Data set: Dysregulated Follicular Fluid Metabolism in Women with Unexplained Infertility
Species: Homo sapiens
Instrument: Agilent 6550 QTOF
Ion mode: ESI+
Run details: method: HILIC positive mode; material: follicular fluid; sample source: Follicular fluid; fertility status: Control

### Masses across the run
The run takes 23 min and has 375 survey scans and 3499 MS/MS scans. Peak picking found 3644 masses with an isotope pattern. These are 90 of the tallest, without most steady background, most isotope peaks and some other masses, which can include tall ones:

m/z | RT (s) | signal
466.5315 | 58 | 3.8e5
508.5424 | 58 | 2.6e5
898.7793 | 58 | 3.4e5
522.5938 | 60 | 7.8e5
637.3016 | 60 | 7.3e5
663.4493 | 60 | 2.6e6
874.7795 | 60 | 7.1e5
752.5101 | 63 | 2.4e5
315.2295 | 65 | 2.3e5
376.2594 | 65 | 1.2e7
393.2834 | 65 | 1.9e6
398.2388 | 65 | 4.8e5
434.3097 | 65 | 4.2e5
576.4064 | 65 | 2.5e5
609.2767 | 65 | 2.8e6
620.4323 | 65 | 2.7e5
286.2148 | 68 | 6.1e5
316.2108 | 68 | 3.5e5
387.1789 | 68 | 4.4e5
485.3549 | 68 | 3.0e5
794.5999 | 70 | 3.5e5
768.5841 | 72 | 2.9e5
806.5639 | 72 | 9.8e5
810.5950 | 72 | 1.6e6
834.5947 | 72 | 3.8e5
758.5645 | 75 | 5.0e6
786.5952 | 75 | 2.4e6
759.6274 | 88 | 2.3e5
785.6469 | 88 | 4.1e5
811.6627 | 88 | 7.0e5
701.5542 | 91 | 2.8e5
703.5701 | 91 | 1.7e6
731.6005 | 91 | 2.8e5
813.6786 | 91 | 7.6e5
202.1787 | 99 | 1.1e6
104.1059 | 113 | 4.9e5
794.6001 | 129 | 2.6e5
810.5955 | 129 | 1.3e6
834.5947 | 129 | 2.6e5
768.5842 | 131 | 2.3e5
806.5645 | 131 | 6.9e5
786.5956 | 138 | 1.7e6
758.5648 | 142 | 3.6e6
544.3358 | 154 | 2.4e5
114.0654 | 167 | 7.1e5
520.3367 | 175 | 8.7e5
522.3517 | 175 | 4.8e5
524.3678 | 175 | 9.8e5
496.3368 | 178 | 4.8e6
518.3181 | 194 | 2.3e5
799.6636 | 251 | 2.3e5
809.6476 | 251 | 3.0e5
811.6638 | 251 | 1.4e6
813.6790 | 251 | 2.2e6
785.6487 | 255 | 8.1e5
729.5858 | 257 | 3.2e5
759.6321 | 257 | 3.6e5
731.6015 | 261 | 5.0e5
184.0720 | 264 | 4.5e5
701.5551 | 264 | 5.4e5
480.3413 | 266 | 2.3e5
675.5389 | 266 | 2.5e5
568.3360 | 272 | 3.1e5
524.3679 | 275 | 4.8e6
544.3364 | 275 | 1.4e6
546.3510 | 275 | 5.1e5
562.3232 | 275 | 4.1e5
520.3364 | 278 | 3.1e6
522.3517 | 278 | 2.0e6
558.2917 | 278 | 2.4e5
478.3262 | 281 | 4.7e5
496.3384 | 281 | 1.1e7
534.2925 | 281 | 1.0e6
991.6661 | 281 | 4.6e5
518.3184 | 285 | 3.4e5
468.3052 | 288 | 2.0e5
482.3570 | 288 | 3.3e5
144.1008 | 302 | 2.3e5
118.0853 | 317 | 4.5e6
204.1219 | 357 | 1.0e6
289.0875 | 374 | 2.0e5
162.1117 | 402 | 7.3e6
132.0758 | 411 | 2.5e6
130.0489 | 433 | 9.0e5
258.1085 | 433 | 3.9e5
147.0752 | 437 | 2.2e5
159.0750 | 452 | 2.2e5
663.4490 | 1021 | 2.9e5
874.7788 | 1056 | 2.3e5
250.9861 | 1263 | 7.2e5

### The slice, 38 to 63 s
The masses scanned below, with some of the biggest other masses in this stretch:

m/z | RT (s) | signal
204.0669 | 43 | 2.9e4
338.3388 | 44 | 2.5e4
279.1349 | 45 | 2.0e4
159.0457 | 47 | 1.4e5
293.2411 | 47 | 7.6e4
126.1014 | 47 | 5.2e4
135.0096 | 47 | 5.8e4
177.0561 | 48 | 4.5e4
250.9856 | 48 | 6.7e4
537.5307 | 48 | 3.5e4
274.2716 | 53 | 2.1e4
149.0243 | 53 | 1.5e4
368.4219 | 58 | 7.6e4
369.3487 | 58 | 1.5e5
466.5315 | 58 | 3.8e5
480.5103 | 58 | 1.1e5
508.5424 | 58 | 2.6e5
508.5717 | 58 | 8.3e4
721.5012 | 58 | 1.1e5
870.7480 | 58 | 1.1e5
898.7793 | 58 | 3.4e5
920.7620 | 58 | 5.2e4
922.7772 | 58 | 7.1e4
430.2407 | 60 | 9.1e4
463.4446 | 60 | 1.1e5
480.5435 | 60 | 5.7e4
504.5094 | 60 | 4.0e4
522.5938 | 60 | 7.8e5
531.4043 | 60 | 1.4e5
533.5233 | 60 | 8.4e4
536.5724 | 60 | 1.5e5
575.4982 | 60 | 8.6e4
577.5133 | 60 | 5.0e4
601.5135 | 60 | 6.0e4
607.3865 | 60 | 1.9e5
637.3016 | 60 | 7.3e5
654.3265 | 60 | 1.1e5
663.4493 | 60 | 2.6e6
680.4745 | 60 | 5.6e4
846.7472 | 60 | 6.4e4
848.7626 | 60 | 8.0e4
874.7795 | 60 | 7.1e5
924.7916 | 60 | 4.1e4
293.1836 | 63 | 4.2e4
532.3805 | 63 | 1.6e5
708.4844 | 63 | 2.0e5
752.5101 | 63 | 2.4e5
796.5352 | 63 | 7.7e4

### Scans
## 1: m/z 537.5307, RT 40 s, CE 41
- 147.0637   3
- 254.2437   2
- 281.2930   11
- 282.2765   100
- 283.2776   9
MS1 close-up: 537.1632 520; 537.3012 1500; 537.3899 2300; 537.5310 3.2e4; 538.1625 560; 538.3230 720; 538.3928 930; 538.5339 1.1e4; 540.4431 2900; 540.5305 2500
[M+H]+ of C34H68N2O2; a weak lead is N-[2-(hexadecanoylamino)ethyl]hexadecanamide, CCCCCCCCCCCCCCCC(=O)NCCNC(=O)CCCCCCCCCCCCCCC or something close to it. Class: Fatty Acyls.
Annotated peaks:
  m/z 281.2930 C18H37N2+
  m/z 282.2765 C18H36NO+

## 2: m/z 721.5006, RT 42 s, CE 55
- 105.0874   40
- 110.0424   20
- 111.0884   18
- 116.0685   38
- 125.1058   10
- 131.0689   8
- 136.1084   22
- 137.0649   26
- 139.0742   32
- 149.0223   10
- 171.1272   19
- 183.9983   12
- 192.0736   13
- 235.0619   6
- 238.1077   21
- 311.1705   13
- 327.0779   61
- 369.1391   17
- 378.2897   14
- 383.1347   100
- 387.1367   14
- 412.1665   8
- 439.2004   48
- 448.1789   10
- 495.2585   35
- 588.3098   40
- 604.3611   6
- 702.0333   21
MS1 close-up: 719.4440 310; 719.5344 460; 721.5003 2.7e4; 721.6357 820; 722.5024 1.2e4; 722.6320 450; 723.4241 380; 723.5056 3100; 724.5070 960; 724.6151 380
Low-mass fragments fit 139.0742 C8H11O2+, 131.0689 C6H11O3+, 125.1058 C7H13N2+.

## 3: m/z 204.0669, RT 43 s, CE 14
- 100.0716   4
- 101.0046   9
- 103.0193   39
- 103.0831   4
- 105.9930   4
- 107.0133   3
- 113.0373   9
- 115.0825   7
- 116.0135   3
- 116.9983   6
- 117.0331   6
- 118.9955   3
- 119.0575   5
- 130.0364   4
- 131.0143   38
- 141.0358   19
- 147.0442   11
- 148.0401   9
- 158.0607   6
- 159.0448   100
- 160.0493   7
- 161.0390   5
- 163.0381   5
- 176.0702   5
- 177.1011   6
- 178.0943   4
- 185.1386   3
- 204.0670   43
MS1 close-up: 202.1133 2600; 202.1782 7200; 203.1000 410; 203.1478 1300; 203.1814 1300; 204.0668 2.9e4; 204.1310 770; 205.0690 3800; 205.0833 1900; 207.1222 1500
Neutral losses: CH3NO to 159.0448.

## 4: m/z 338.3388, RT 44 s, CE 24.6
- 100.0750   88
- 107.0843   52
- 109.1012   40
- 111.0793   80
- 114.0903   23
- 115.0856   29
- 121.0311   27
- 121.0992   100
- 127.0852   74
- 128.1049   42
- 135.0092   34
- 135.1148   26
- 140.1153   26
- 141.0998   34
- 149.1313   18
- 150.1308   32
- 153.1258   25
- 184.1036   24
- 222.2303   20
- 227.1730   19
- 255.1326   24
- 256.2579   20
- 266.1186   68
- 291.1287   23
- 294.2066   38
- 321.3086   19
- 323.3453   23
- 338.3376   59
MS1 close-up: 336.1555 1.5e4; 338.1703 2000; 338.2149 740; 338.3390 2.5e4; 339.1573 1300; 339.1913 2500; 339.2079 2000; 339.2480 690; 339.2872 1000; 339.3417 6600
Best ion formula, uncertain: C22H44NO+.

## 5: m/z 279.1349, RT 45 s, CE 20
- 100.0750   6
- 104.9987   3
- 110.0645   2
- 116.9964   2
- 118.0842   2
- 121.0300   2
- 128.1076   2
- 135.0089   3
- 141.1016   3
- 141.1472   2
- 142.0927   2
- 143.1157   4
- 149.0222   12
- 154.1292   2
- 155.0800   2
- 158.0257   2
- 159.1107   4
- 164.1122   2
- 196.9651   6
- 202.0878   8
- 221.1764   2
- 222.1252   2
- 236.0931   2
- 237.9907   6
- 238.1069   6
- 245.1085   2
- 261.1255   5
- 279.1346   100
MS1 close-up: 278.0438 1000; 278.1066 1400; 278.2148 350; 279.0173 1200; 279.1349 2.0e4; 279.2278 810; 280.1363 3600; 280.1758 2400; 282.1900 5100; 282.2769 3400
Low-mass fragments fit 159.1107 C7H15N2O2+, 100.0750 C5H10NO+.

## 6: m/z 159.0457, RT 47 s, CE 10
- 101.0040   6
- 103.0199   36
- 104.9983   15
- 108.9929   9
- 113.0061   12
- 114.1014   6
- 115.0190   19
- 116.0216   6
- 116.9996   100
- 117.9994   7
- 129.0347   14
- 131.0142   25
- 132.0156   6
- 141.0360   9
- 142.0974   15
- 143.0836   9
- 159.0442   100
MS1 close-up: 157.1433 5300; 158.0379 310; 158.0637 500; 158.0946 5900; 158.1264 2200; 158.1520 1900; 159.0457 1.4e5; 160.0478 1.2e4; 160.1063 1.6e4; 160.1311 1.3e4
Neutral losses: C2H4 to 131.0142, CH2O to 129.0347, C3H6 to 116.9996. Ranked ion formulas (unconfirmed): C7H11O2S+, score 0.22.

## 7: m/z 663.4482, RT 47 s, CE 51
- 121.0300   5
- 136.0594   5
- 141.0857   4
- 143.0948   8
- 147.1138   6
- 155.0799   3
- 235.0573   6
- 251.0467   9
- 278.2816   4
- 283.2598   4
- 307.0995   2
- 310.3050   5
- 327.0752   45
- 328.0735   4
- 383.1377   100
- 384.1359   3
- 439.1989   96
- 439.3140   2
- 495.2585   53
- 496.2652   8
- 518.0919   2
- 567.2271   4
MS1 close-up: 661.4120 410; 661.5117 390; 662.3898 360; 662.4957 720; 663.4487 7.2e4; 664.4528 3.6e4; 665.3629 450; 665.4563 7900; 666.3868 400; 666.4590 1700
Likely Tris(2,4-di-tert-butylphenyl)phosphate, CC(C)(C)c1ccc(OP(=O)(Oc2ccc(C(C)(C)C)cc2C(C)(C)C)Oc2ccc(C(C)(C)C)cc2C(C)(C)C)c(C(C)(C)C)c1 or a close isomer (C42H63O4P, [M+H]+). Class: Organic phosphoric acids and derivatives.
Structure candidates for C42H63O4P [M+H]+, most likely first:
  Tris(2,4-di-tert-butylphenyl)phosphate, CC(C)(C)c1ccc(OP(=O)(Oc2ccc(C(C)(C)C)cc2C(C)(C)C)Oc2ccc(C(C)(C)C)cc2C(C)(C)C)c(C(C)(C)C)c1, p=0.41
  tris(3,5-ditert-butylphenyl) phosphate, CC(C)(C)c1cc(OP(=O)(Oc2cc(C(C)(C)C)cc(C(C)(C)C)c2)Oc2cc(C(C)(C)C)cc(C(C)(C)C)c2)cc(C(C)(C)C)c1, p=0.03
  other, p=0.56
Annotated peaks:
  m/z 327.0752 C18H16O4P+
  m/z 383.1377 C22H24O4P+
  m/z 439.1989 C26H32O4P+

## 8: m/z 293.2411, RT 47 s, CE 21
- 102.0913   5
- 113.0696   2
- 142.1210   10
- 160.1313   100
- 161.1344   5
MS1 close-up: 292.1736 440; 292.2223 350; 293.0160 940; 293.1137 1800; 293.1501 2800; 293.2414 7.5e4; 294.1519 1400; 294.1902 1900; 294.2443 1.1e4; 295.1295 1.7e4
Tentatively Edetol, CC(O)CN(CCN(CC(C)O)CC(C)O)CC(C)O (C14H32N2O4, [M+H]+).
Structure candidates for C14H32N2O4 [M+H]+, most likely first:
  Edetol, CC(O)CN(CCN(CC(C)O)CC(C)O)CC(C)O, p=0.53
  other, p=0.47
Annotated peaks:
  m/z 142.1210 C8H16NO+
  m/z 160.1313 C8H18NO2+

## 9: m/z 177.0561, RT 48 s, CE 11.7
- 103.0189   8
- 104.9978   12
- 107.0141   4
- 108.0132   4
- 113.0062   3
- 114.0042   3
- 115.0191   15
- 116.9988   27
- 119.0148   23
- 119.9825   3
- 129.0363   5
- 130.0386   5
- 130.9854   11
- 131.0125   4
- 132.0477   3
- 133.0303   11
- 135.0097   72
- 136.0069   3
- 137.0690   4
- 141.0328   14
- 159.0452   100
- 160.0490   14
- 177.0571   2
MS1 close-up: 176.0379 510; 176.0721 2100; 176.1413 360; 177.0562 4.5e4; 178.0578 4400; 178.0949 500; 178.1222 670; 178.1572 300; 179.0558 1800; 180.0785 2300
Likely aluminium adduct ion: AlC5H12NO4+.

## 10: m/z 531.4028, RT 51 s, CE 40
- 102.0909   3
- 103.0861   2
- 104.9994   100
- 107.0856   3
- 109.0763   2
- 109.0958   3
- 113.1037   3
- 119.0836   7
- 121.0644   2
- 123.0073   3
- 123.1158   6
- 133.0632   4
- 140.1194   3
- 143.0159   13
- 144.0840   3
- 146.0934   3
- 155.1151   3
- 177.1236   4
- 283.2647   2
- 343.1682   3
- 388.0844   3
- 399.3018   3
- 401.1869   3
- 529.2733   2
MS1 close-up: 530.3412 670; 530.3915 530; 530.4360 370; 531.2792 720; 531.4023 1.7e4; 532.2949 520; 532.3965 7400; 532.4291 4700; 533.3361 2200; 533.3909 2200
Best ion formula, uncertain: C30H59O5S+. The call may need more than this one scan.
Structure candidates for C30H58O5S [M+H]+, most likely first:
  Didodecyl 3,3'-sulphinylbispropionate, CCCCCCCCCCCCOC(=O)CC[S+]([O-])CCC(=O)OCCCCCCCCCCCC, p=0.09
  CCCCCCCCCCCCOC(=O)CCSCC(O)C(=O)OCCCCCCCCCCCC, p=0.07
  CCCCCCCCCCCCOC(=O)CCSCCC(=O)OCCCCCCCCCCCCO (in silico), p=0.04
  other, p=0.80
Annotated peaks:
  m/z 104.9994 C3H5O2S+
  m/z 119.0836 C9H11+
  m/z 123.1158 C9H15+

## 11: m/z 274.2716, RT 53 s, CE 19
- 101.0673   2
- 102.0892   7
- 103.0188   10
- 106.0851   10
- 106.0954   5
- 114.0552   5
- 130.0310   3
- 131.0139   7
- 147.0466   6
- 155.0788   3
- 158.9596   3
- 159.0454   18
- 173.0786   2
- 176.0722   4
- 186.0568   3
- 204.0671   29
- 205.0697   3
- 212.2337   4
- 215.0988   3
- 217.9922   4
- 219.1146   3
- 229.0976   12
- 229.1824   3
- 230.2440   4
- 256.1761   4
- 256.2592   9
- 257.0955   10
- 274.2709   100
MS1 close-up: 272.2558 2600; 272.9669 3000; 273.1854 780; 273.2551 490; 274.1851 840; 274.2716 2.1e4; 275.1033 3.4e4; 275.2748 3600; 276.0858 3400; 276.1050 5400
C16H36NO2+; most likely C16H35NO2 as [M+H]+. No structure assigned.

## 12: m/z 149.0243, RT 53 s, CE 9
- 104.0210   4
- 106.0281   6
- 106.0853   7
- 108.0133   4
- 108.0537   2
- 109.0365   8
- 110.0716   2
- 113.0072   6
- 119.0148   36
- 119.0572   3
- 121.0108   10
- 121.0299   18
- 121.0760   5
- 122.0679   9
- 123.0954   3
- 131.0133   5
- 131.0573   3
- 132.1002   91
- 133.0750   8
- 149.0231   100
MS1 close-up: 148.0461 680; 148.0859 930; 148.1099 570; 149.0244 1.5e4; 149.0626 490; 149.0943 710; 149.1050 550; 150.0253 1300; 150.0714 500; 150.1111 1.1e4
Neutral losses: CO to 121.0299, CH2O to 119.0148.

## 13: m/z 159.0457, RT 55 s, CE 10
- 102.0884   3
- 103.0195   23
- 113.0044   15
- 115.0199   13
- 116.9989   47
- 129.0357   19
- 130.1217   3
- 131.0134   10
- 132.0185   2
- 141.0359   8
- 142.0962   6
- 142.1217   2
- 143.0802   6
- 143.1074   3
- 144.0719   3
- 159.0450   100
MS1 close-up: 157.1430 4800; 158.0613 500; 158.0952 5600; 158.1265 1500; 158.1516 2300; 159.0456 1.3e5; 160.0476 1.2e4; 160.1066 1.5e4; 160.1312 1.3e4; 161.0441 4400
Neutral losses: C2H4 to 131.0134, CH2O to 129.0357, C3H6 to 116.9989, C2H6O to 113.0044.

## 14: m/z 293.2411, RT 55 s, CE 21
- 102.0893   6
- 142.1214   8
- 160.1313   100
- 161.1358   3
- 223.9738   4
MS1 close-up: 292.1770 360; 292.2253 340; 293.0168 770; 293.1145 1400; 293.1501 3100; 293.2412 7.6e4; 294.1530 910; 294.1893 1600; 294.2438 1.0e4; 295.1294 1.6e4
Tentatively Edetol, CC(O)CN(CCN(CC(C)O)CC(C)O)CC(C)O (C14H32N2O4, [M+H]+). Class: Organonitrogen compounds.
Structure candidates for C14H32N2O4 [M+H]+, most likely first:
  Edetol, CC(O)CN(CCN(CC(C)O)CC(C)O)CC(C)O, p=0.53
  other, p=0.47
Annotated peaks:
  m/z 102.0893 C5H12NO+
  m/z 142.1214 C8H16NO+
  m/z 160.1313 C8H18NO2+

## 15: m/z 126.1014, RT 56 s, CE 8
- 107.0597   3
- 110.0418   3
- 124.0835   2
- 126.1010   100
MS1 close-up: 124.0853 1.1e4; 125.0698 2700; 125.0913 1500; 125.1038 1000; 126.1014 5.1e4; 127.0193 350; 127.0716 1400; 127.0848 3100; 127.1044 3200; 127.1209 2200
Best ion formula, uncertain: C6H12N3+.

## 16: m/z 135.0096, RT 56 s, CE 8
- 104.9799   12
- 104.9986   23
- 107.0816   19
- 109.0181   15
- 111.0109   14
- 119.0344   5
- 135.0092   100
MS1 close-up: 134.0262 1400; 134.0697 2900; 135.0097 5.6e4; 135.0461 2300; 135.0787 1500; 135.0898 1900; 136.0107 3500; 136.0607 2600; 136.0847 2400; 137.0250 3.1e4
Neutral losses: CH2O to 104.9986.

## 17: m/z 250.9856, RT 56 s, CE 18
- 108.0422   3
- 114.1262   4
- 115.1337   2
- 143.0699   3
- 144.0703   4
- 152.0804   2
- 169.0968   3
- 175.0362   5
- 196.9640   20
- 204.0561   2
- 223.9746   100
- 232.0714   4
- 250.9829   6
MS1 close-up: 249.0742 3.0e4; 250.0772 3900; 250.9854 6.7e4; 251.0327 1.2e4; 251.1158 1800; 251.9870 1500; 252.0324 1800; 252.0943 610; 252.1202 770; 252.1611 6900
Reads as inorganic or metal-containing ion.

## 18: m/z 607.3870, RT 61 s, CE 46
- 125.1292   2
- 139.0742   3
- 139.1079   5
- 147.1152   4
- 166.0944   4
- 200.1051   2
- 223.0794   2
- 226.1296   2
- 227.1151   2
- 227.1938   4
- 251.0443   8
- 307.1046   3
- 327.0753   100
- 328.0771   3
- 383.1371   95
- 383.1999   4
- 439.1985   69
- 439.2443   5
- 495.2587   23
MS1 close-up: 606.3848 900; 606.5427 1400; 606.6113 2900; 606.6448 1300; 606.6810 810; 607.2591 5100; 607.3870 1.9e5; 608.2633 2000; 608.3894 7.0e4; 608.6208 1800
C38H56O4P+; most likely C38H55O4P as [M+H]+. No structure assigned. Class: Organic phosphoric acids and derivatives.
Structure candidates for C38H55O4P [M+H]+, most likely first:
  CC(C)(C)c1ccc(OP(=O)(Oc2ccc(C(C)(C)C)cc2C(C)(C)C)Oc2ccc(C(C)(C)C)cc2C(C)(C)C)cc1 (in silico), p=0.16
  (2-tert-butylphenyl) bis(2,4-ditert-butylphenyl) phosphate, CC(C)(C)c1ccc(OP(=O)(Oc2ccccc2C(C)(C)C)Oc2ccc(C(C)(C)C)cc2C(C)(C)C)c(C(C)(C)C)c1, p=0.05
  other, p=0.79
Annotated peaks:
  m/z 147.1152 C11H15+
  m/z 251.0443 C12H12O4P+
  m/z 327.0753 C18H16O4P+
  m/z 383.1371 C22H24O4P+
  m/z 439.1985 C26H32O4P+

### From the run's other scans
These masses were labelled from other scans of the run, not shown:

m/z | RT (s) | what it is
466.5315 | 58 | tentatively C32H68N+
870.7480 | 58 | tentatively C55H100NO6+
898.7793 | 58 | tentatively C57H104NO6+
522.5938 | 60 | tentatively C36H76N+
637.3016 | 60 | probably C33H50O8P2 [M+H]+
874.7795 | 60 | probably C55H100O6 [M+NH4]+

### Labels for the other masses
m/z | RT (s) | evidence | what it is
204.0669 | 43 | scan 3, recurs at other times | not assigned (perhaps background, or a peak's tail)
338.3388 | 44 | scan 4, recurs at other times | tentatively C22H44NO+ (perhaps background, or a peak's tail)
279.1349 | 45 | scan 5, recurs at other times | not assigned (perhaps background, or a peak's tail)
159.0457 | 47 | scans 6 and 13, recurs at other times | not assigned (perhaps background, or a peak's tail)
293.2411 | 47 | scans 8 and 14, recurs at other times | tentatively Edetol, C14H32N2O4 [M+H]+, usually a lab contaminant (perhaps background, or a peak's tail)
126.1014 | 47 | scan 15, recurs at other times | tentatively C6H12N3+ (perhaps background, or a peak's tail)
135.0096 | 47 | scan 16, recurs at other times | not assigned (perhaps background, or a peak's tail)
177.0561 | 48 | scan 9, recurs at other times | probably an aluminium adduct ion (perhaps background, or a peak's tail)
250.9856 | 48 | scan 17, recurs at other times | probably an inorganic or metal-containing ion (perhaps background, or a peak's tail)
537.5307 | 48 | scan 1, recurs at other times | tentatively N-[2-(hexadecanoylamino)ethyl]hexadecanamide or an isomer, C34H68N2O2 [M+H]+, usually a lab contaminant (perhaps background, or a peak's tail)
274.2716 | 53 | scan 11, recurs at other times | probably C16H35NO2 [M+H]+ (perhaps background, or a peak's tail)
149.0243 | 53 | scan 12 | not assigned
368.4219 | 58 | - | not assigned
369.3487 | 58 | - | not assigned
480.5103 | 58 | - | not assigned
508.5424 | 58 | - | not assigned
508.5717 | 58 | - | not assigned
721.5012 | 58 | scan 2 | not assigned
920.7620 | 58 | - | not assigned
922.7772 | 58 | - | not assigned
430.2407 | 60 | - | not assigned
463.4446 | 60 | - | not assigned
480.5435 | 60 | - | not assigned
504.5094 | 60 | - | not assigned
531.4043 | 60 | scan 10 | tentatively C30H59O5S+
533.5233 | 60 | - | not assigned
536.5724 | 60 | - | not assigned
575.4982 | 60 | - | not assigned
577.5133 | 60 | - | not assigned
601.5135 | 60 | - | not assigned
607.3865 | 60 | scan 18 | probably C38H55O4P [M+H]+
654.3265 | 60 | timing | probably [M+NH4]+ of the molecule that gives 637.3016 (C33H50O8P2)
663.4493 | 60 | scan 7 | likely Tris(2,4-di-tert-butylphenyl)phosphate or an isomer, C42H63O4P [M+H]+, usually a lab contaminant
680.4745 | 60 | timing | probably [M+NH4]+ of the molecule that gives 663.4493 (likely Tris(2,4-di-tert-butylphenyl)phosphate or an isomer), usually a lab contaminant
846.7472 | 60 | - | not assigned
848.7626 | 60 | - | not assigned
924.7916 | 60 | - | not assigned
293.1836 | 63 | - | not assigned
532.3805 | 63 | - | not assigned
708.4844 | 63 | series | probably a PEG-type polymer or detergent, one of a series with steps of C2H4O
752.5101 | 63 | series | probably a PEG-type polymer or detergent, one of a series with steps of C2H4O
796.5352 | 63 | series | probably a PEG-type polymer or detergent, one of a series with steps of C2H4O

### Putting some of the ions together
- At 60 s, 2 masses probably come from one molecule, likely Tris(2,4-di-tert-butylphenyl)phosphate or an isomer (C42H63O4P), usually a lab contaminant: 663.4493 [M+H]+ and 680.4745 [M+NH4]+.
- At 60 s, 2 masses probably come from one molecule, C33H50O8P2: 637.3016 [M+H]+ and 654.3265 [M+NH4]+.